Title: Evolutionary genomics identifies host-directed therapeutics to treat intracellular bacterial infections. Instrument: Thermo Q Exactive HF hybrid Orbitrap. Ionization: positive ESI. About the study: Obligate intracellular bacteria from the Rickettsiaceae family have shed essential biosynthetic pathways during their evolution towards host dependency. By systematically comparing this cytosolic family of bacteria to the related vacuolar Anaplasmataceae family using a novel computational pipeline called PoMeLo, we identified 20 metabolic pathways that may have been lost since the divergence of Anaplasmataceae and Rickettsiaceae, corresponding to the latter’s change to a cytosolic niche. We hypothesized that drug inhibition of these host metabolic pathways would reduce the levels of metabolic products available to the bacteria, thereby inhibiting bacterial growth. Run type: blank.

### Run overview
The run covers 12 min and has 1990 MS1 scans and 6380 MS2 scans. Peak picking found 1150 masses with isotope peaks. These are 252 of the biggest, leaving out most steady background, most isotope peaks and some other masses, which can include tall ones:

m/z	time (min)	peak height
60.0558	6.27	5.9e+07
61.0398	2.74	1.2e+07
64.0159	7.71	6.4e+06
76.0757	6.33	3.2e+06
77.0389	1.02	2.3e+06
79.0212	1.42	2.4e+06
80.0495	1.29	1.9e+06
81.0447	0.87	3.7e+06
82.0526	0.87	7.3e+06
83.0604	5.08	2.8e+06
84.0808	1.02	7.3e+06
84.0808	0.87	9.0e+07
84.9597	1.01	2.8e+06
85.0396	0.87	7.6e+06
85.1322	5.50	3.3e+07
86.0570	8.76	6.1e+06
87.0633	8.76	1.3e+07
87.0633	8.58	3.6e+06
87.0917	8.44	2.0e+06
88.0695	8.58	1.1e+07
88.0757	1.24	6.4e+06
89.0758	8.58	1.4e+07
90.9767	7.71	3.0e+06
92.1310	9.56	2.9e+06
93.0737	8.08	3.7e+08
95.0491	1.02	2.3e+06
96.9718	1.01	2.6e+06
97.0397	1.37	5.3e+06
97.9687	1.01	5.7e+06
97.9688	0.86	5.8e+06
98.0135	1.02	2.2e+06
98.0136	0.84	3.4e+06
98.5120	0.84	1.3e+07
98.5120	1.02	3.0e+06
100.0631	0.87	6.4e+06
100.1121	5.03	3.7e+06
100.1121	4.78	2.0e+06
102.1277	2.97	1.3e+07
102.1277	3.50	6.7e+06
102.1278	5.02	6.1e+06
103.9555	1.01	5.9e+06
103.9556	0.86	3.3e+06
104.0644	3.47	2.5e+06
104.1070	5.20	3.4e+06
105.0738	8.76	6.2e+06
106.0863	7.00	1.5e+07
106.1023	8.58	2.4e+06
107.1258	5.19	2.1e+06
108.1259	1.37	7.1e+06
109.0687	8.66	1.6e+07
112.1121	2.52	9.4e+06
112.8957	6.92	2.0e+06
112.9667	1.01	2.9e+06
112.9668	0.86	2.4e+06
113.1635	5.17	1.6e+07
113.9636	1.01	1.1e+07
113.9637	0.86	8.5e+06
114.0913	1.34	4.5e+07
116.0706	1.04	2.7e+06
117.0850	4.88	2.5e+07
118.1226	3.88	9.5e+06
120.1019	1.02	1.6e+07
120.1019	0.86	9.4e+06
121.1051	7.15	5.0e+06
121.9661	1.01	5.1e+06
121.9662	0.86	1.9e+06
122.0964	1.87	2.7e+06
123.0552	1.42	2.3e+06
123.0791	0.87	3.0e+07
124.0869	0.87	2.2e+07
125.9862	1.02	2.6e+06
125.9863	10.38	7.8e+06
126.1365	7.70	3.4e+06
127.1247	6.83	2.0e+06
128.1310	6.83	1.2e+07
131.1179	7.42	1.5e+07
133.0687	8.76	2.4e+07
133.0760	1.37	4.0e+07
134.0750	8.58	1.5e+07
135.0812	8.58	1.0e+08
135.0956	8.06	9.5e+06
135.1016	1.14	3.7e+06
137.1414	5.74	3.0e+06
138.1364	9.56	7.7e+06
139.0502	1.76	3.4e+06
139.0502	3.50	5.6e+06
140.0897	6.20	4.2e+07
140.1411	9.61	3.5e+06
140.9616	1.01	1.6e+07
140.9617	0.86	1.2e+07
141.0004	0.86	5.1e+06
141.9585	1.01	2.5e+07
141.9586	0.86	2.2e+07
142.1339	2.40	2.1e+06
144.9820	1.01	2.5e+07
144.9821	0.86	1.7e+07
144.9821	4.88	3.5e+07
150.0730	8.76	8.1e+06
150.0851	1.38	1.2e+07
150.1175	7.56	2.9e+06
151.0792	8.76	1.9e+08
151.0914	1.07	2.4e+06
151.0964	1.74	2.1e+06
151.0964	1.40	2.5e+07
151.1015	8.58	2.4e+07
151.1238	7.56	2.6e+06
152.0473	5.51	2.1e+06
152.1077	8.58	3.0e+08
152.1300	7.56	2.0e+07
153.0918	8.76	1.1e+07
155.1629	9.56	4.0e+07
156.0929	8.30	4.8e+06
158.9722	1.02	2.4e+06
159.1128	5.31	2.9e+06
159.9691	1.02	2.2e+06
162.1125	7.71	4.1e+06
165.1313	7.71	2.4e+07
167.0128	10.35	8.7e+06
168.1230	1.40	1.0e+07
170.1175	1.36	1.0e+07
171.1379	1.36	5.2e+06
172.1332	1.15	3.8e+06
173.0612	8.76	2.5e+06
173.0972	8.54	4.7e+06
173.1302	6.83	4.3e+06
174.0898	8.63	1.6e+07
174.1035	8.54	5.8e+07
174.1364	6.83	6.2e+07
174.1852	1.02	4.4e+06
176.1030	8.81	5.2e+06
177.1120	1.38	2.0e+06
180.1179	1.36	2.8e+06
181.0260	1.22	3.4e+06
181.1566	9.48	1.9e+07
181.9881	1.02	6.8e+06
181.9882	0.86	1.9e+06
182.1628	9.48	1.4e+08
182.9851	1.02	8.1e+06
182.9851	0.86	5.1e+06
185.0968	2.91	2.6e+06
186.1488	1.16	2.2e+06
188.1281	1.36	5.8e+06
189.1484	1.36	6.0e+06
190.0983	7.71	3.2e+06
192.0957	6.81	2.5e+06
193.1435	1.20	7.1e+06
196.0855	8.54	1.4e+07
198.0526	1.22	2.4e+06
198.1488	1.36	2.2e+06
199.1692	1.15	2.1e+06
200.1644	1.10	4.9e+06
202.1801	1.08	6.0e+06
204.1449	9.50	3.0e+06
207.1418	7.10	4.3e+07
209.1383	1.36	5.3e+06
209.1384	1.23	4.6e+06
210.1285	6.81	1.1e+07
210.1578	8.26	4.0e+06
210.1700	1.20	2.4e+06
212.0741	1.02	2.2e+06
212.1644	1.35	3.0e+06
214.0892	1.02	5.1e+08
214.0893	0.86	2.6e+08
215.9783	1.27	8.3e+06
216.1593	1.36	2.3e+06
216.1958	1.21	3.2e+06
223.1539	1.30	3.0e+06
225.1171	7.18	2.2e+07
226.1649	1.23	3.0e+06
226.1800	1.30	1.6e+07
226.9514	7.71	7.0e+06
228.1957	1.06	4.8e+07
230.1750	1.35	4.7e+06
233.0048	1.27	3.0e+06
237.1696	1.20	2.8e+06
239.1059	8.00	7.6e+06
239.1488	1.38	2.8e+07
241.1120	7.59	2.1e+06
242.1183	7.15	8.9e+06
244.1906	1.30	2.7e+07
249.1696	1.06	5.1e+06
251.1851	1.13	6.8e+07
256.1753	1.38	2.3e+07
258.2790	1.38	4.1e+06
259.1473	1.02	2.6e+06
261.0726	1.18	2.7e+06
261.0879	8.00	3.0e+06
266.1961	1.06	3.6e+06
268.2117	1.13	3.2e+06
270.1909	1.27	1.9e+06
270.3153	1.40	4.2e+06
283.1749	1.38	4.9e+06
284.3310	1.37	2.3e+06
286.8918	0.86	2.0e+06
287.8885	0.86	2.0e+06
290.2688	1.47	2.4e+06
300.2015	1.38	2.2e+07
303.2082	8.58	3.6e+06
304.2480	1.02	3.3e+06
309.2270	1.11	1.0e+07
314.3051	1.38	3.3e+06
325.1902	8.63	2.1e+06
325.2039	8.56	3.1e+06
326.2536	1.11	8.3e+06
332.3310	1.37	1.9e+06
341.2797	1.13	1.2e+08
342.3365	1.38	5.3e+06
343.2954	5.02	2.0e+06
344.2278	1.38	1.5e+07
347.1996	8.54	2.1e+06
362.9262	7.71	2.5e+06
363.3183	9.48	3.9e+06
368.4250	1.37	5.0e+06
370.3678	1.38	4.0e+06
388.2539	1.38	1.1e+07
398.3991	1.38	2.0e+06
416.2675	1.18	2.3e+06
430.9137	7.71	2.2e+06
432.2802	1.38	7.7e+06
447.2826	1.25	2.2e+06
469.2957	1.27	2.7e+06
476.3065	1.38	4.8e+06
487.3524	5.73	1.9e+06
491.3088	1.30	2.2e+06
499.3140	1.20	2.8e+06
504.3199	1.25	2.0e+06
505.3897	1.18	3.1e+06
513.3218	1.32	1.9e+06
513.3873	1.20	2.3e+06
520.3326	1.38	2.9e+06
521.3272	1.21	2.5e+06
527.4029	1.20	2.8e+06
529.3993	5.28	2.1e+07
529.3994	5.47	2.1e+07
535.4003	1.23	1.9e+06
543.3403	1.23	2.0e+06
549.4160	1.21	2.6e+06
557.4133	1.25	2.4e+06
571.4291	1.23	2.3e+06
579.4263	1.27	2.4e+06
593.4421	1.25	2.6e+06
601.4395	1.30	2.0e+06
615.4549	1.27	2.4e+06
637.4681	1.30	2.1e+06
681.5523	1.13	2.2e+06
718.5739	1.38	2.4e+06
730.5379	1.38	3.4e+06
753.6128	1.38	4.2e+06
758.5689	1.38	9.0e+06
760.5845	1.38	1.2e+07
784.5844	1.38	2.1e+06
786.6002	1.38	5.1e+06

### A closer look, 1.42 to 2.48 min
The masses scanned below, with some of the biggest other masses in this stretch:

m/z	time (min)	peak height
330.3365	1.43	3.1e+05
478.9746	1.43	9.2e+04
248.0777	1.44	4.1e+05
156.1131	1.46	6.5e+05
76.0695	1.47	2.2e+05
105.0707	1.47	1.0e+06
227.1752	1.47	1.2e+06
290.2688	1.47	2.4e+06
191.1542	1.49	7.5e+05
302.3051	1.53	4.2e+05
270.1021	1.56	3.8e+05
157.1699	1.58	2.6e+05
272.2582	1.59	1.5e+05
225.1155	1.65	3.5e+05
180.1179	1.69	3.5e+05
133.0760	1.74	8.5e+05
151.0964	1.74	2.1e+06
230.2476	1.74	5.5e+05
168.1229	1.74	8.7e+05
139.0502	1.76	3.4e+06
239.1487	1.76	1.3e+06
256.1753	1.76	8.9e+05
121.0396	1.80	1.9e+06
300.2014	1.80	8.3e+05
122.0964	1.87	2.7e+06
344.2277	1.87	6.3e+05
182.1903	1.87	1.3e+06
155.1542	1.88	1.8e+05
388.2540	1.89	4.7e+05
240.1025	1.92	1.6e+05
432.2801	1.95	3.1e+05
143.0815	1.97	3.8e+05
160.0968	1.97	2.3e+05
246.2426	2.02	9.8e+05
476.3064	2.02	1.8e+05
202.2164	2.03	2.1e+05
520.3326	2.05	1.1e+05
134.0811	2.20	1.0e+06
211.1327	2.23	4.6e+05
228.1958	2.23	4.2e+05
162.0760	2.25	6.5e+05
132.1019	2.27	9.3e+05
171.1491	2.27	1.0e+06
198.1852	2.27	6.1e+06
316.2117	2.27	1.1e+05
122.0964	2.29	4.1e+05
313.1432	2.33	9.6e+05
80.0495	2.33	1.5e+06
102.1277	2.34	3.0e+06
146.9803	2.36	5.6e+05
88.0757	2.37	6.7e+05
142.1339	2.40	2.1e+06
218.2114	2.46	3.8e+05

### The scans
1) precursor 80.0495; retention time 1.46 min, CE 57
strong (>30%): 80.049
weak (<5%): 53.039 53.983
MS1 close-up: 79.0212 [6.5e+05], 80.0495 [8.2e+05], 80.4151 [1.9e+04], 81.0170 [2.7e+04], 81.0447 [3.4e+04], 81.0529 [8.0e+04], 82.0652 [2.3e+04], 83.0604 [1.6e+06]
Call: The ion is C5H6N+. May be an in-source fragment.
Assigned peaks: 80.049: precursor; 53.039: C4H5+ (loss of HCN)

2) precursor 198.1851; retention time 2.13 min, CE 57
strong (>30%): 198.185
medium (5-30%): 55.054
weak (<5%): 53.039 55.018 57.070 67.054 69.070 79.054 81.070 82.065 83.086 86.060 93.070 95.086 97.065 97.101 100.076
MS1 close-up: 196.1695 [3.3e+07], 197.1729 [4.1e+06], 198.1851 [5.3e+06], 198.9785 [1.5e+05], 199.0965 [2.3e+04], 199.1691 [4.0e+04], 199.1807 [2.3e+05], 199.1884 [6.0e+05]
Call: The ion is C12H24NO+.
Assigned peaks: 198.185: precursor; 100.076: C5H10NO+ (loss of C7H14); 97.101: C7H13+ (loss of C5H11NO); 97.065: C6H9O+ (loss of C6H15N); 95.086: C7H11+ (loss of C5H13NO); 93.070: C7H9+; 86.060: C4H8NO+ (loss of C8H16); 83.086: C6H11+ (loss of C6H13NO); 82.065: C5H8N+ (loss of C7H16O); 81.070: C6H9+ (loss of C6H15NO); 79.054: C6H7+; 69.070: C5H9+ (loss of C7H15NO); 67.054: C5H7+ (loss of C7H17NO); 57.070: C4H9+ (loss of C8H15NO); 55.054: C4H7+ (loss of C8H17NO); 55.018: C3H3O+ (loss of C9H21N); 53.039: C4H5+ (loss of C8H19NO)

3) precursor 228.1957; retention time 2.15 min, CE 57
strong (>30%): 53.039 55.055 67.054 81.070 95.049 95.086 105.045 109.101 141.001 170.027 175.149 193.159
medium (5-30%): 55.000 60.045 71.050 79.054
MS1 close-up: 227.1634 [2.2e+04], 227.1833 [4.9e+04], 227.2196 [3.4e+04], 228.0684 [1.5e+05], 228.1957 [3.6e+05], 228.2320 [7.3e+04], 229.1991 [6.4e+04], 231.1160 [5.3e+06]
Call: The ion is C13H26NO2+.
Candidates for C13H25NO2 [M+H]+, with the chance of each: 13-aminotridec-8-enoic acid, NCCCCC=CCCCCCCC(=O)O: 17%; other: 83%
Assigned peaks: 193.159: C13H21O+ (loss of H2O + NH3); 175.149: C13H19+ (loss of 2 H2O + NH3); 109.101: C8H13+ (loss of C5H13NO2); 95.086: C7H11+ (loss of C6H15NO2); 95.049: C6H7O+; 81.070: C6H9+ (loss of C7H17NO2); 79.054: C6H7+; 71.050: C4H7O+ (loss of C9H19NO); 67.054: C5H7+ (loss of C8H19NO2); 60.045: C2H6NO+ (loss of C11H20O); 55.055: C4H7+ (loss of C9H19NO2); 53.039: C4H5+ (loss of C9H21NO2)

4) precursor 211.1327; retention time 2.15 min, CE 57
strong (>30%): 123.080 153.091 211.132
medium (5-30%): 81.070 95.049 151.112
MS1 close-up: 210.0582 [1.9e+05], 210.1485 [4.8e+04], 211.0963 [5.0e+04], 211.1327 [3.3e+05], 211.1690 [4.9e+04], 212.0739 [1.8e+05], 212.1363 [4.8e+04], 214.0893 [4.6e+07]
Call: The ion is C12H19O3+.
Assigned peaks: 211.132: precursor; 153.091: C9H13O2+ (loss of C3H6O); 151.112: C10H15O+ (loss of C2H4O2); 123.080: C8H11O+ (loss of C4H8O2); 95.049: C6H7O+ (loss of C6H12O2); 81.070: C6H9+ (loss of C6H10O3)

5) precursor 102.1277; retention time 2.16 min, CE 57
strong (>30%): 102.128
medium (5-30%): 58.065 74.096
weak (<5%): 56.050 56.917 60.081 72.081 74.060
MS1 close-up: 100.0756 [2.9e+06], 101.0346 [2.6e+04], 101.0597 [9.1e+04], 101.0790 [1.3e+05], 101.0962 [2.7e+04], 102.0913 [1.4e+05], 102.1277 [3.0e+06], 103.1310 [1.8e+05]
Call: The ion is C6H16N+. Likely class: Organonitrogen compounds.
Assigned peaks: 102.128: precursor; 74.096: C4H12N+ (loss of C2H4); 72.081: C4H10N+ (loss of C2H6); 60.081: C3H10N+ (loss of C3H6); 58.065: C3H8N+ (loss of C3H8)

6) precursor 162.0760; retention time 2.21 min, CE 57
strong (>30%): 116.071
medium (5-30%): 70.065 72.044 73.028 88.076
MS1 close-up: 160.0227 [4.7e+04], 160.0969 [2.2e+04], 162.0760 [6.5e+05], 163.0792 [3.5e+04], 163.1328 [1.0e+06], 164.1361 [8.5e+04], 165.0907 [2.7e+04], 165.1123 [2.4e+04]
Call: C6H12NO4+; most likely C6H11NO4 as [M+H]+. No structure assigned. Likely class: Carboxylic acids and derivatives.
Assigned peaks: 116.071: C5H10NO2+ (loss of CH2O2); 88.076: C4H10NO+ (loss of C2H2O3); 73.028: C3H5O2+ (loss of C3H7NO2); 72.044: C3H6NO+ (loss of C3H6O3); 70.065: C4H8N+ (loss of C2H4O4)

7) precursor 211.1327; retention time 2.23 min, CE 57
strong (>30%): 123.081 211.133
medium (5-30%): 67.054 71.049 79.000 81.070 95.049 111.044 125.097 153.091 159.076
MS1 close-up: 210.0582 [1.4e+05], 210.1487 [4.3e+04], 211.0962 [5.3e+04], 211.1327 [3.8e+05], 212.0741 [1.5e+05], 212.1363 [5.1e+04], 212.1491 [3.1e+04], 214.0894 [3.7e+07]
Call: The ion is C12H19O3+.
Assigned peaks: 211.133: precursor; 153.091: C9H13O2+ (loss of C3H6O); 125.097: C8H13O+ (loss of C4H6O2); 123.081: C8H11O+ (loss of C4H8O2); 111.044: C6H7O2+ (loss of C6H12O); 95.049: C6H7O+ (loss of C6H12O2); 81.070: C6H9+ (loss of C6H10O3); 71.049: C4H7O+ (loss of C8H12O2); 67.054: C5H7+ (loss of C7H12O3)

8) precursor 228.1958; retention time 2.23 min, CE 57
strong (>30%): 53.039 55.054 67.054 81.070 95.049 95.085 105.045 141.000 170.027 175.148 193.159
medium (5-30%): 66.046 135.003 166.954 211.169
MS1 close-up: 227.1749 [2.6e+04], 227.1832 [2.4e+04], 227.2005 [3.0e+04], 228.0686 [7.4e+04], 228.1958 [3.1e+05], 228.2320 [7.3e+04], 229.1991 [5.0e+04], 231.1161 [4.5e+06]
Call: The ion is C13H26NO2+.
Assigned peaks: 211.169: C13H23O2+ (loss of NH3); 193.159: C13H21O+ (loss of H2O + NH3); 175.148: C13H19+ (loss of 2 H2O + NH3); 95.085: C7H11+ (loss of C6H15NO2); 95.049: C6H7O+; 81.070: C6H9+ (loss of C7H17NO2); 67.054: C5H7+ (loss of C8H19NO2); 55.054: C4H7+ (loss of C9H19NO2); 53.039: C4H5+ (loss of C9H21NO2)

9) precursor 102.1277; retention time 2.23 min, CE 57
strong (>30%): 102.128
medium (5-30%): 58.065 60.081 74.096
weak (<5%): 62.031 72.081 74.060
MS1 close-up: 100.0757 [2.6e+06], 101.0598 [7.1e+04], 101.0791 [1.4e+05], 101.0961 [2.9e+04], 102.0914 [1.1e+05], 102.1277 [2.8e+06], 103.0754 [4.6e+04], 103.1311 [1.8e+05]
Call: The ion is C6H16N+. Likely class: Organonitrogen compounds.
Assigned peaks: 102.128: precursor; 74.096: C4H12N+ (loss of C2H4); 72.081: C4H10N+ (loss of C2H6); 60.081: C3H10N+ (loss of C3H6); 58.065: C3H8N+ (loss of C3H8)

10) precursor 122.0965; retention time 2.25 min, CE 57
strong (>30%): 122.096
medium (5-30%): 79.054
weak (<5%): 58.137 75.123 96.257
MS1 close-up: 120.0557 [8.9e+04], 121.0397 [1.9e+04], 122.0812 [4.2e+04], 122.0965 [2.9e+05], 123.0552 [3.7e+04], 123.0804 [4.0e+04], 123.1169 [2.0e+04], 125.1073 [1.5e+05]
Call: The ion is C8H12N+. A better scan would help confirm this.

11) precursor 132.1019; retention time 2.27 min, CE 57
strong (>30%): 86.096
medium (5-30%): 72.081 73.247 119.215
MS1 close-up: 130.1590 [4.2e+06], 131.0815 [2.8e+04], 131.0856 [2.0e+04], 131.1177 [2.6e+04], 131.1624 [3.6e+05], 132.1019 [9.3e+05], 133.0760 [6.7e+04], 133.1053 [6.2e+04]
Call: [M+H]+ of C6H13NO2; a weak lead is Leucine, CC(C)CC(N)C(=O)O or something close to it. Likely class: Carboxylic acids and derivatives.
Candidates for C6H13NO2 [M+H]+, with the chance of each: Leucine, CC(C)CC(N)C(=O)O: 27%; Isoleucine, CCC(C)C(N)C(=O)O: 9%; other: 64%
Assigned peaks: 86.096: C5H12N+ (loss of CH2O2); 72.081: C4H10N+ (loss of C2H4O2)

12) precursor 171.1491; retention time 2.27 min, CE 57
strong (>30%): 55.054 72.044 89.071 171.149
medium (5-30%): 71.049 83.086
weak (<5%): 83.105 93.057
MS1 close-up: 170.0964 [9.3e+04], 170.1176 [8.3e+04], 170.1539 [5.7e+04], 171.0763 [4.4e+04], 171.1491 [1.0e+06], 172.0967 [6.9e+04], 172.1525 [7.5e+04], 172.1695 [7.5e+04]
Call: C9H19N2O+; most likely C9H18N2O as [M+H]+. No structure assigned.
Candidates for C9H18N2O [M+H]+, with the chance of each: 3-Cyclohexyl-1,1-dimethylurea, CN(C)C(=O)NC1CCCCC1: 28%; other: 72%
Assigned peaks: 171.149: precursor; 89.071: C3H9N2O+ (loss of C6H10); 83.086: C6H11+ (loss of C3H8N2O); 72.044: C3H6NO+ (loss of C6H13N); 71.049: C4H7O+ (loss of C5H12N2); 55.054: C4H7+ (loss of C5H12N2O)

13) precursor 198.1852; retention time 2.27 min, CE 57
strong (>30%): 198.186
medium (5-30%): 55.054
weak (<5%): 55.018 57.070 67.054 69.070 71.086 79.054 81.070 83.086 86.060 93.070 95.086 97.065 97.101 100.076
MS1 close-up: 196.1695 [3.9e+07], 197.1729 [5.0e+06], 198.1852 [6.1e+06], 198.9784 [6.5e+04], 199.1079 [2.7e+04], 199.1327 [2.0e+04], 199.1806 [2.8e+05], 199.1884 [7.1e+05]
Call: The ion is C12H24NO+.
Candidates, with the chance of each: Azacyclotridecan-2-one, O=C1CCCCCCCCCCCN1 as [M+H]+: 46%; 5-aminododecanoic acid, CCCCCCCC(N)CCCC(=O)O as [M+H-H2O]+: 3%; other: 51%
Assigned peaks: 198.186: precursor; 100.076: C5H10NO+ (loss of C7H14); 97.101: C7H13+ (loss of C5H11NO); 97.065: C6H9O+ (loss of C6H15N); 95.086: C7H11+ (loss of C5H13NO); 93.070: C7H9+; 86.060: C4H8NO+ (loss of C8H16); 83.086: C6H11+ (loss of C6H13NO); 81.070: C6H9+ (loss of C6H15NO); 79.054: C6H7+; 71.086: C5H11+ (loss of C7H13NO); 69.070: C5H9+ (loss of C7H15NO); 67.054: C5H7+ (loss of C7H17NO); 57.070: C4H9+ (loss of C8H15NO); 55.054: C4H7+ (loss of C8H17NO); 55.018: C3H3O+ (loss of C9H21N)

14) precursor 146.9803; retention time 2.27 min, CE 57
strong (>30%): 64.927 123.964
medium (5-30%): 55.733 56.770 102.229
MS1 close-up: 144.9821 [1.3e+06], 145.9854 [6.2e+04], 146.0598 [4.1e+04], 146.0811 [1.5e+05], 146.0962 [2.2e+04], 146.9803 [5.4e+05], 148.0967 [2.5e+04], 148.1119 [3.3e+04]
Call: Likely inorganic or metal-containing ion.

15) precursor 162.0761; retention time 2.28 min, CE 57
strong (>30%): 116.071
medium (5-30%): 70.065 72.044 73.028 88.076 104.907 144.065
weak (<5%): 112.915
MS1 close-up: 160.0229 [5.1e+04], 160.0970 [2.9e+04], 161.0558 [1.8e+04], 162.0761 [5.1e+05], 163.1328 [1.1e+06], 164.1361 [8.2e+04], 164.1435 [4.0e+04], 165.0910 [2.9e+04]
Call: C6H12NO4+; most likely C6H11NO4 as [M+H]+. No structure assigned. Likely class: Carboxylic acids and derivatives.
Assigned peaks: 144.065: C6H10NO3+ (loss of H2O); 116.071: C5H10NO2+ (loss of CH2O2); 88.076: C4H10NO+ (loss of C2H2O3); 73.028: C3H5O2+ (loss of C3H7NO2); 72.044: C3H6NO+ (loss of C3H6O3); 70.065: C4H8N+ (loss of C2H4O4)

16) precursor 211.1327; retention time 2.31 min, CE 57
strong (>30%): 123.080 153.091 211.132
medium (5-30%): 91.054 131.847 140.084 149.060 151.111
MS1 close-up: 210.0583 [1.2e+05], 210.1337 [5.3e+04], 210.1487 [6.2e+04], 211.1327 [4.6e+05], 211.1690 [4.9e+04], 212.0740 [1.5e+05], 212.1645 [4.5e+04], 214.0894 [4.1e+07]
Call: The ion is C12H19O3+.
Assigned peaks: 211.132: precursor; 153.091: C9H13O2+ (loss of C3H6O); 151.111: C10H15O+ (loss of C2H4O2); 149.060: C9H9O2+; 123.080: C8H11O+ (loss of C4H8O2); 91.054: C7H7+ (loss of C5H12O3)

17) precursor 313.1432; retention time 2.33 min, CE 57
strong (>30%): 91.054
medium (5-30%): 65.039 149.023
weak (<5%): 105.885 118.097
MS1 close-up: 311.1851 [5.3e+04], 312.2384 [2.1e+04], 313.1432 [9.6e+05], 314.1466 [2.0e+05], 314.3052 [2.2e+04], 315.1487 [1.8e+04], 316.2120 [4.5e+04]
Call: The ion is C19H21O4+. Likely class: Benzene and substituted derivatives.
Assigned peaks: 149.023: C8H5O3+ (loss of C11H16O); 91.054: C7H7+; 65.039: C5H5+

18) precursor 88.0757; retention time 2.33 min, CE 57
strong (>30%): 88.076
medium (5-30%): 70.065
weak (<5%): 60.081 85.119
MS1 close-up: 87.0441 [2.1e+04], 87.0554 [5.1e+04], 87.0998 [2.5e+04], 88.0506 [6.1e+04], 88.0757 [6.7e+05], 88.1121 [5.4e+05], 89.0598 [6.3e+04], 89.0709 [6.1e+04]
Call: The ion is C4H10NO+.
Assigned peaks: 88.076: precursor; 70.065: C4H8N+ (loss of H2O); 60.081: C3H10N+ (loss of CO)

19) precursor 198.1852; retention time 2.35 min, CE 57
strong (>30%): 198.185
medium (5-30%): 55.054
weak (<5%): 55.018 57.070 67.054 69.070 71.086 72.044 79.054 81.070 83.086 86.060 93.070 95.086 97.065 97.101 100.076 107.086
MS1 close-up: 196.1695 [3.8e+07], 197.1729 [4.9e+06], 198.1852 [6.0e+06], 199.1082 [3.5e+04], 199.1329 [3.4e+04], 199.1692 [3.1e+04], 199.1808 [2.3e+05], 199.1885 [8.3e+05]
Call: Neutral formula C12H23NO ([M+H]+); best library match Azacyclotridecan-2-one, SMILES O=C1CCCCCCCCCCCN1. The isomer N-Octyl-2-pyrrolidone (CCCCCCCCN1CCCC1=O) fits about as well.
Assigned peaks: 198.185: precursor; 107.086: C8H11+; 100.076: C5H10NO+ (loss of C7H14); 97.101: C7H13+ (loss of C5H11NO); 97.065: C6H9O+ (loss of C6H15N); 95.086: C7H11+ (loss of C5H13NO); 93.070: C7H9+; 86.060: C4H8NO+ (loss of C8H16); 83.086: C6H11+ (loss of C6H13NO); 81.070: C6H9+ (loss of C6H15NO); 79.054: C6H7+; 72.044: C3H6NO+ (loss of C9H18); 71.086: C5H11+ (loss of C7H13NO); 69.070: C5H9+ (loss of C7H15NO); 67.054: C5H7+ (loss of C7H17NO); 57.070: C4H9+ (loss of C8H15NO); 55.054: C4H7+ (loss of C8H17NO); 55.018: C3H3O+ (loss of C9H21N)

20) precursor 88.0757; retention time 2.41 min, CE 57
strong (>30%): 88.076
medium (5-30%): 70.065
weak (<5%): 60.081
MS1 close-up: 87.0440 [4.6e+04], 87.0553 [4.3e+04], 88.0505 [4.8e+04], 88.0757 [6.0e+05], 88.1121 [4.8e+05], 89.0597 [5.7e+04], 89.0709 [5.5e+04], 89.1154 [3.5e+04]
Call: The ion is C4H10NO+.
Assigned peaks: 88.076: precursor; 70.065: C4H8N+ (loss of H2O); 60.081: C3H10N+ (loss of CO)

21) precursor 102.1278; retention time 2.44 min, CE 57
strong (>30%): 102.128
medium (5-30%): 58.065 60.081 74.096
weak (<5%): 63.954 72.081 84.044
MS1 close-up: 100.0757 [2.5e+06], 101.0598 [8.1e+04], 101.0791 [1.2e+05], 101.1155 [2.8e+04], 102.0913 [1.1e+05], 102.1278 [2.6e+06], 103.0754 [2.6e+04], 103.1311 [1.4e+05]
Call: The ion is C6H16N+. Likely class: Organonitrogen compounds.
Assigned peaks: 102.128: precursor; 74.096: C4H12N+ (loss of C2H4); 72.081: C4H10N+ (loss of C2H6); 60.081: C3H10N+ (loss of C3H6); 58.065: C3H8N+ (loss of C3H8)

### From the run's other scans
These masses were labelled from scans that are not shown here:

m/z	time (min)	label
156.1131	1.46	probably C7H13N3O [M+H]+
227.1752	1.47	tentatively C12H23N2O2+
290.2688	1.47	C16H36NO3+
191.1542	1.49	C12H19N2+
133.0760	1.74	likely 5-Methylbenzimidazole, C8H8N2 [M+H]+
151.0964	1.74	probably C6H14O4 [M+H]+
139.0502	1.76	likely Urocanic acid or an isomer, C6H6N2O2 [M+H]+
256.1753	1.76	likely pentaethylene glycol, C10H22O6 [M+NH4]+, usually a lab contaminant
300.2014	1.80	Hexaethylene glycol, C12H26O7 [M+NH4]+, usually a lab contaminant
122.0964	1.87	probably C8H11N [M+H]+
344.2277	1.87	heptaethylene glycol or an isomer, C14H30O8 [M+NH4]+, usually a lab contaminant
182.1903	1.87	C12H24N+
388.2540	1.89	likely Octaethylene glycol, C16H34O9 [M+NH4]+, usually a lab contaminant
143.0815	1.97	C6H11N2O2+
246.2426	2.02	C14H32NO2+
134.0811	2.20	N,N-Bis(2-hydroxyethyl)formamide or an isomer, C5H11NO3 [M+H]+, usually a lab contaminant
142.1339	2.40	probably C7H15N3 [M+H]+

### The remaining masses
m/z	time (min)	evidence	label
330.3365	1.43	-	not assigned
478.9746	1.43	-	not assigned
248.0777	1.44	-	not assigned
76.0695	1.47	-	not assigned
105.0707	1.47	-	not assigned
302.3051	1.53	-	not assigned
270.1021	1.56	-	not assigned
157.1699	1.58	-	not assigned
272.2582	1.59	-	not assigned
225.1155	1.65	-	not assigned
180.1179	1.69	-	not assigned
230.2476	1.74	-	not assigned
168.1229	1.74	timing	probably [M+NH4]+ of the molecule that gives 151.0964 (C6H14O4)
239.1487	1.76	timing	probably [M+H]+ of the molecule that gives 256.1753 (likely pentaethylene glycol), usually a lab contaminant
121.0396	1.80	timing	probably [M+H-H2O]+ of the molecule that gives 139.0502 (likely Urocanic acid or an isomer)
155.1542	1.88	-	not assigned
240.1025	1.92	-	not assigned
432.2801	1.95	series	probably an ethoxylated polymer, in a series 44.026 Da apart in neutral mass
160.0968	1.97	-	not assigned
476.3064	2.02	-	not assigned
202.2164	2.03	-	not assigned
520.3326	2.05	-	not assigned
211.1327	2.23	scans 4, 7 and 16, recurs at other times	C12H19O3+ (perhaps background, or a peak's tail)
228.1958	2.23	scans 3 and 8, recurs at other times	C13H26NO2+ (perhaps background, or a peak's tail)
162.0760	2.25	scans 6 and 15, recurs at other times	probably C6H11NO4 [M+H]+ (perhaps background, or a peak's tail)
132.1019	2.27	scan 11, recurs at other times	tentatively Leucine or an isomer, C6H13NO2 [M+H]+ (perhaps background, or a peak's tail)
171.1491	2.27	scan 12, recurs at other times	probably C9H18N2O [M+H]+ (perhaps background, or a peak's tail)
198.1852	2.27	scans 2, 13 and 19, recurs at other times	putatively Azacyclotridecan-2-one or an isomer, C12H23NO [M+H]+, usually a lab contaminant (perhaps background, or a peak's tail)
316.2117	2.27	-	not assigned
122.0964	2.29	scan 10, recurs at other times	probably C8H12N+ (perhaps background, or a peak's tail)
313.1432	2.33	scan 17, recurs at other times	C19H21O4+ (perhaps background, or a peak's tail)
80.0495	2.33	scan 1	C5H6N+
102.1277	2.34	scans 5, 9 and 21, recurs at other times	C6H16N+ (perhaps background, or a peak's tail)
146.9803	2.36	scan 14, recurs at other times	probably an inorganic or metal-containing ion (perhaps background, or a peak's tail)
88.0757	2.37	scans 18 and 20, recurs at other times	C4H10NO+ (perhaps background, or a peak's tail)
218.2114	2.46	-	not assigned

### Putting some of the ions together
- At 1.74 min, 2 masses probably come from one molecule, C6H14O4: 151.0964 [M+H]+ and 168.1229 [M+NH4]+.
- At 1.76 min, 2 masses probably come from one molecule, likely Urocanic acid or an isomer (C6H6N2O2): 139.0502 [M+H]+ and 121.0396 [M+H-H2O]+.
- At 1.76 min, 2 masses probably come from one molecule, likely pentaethylene glycol (C10H22O6), usually a lab contaminant: 256.1753 [M+NH4]+ and 239.1487 [M+H]+.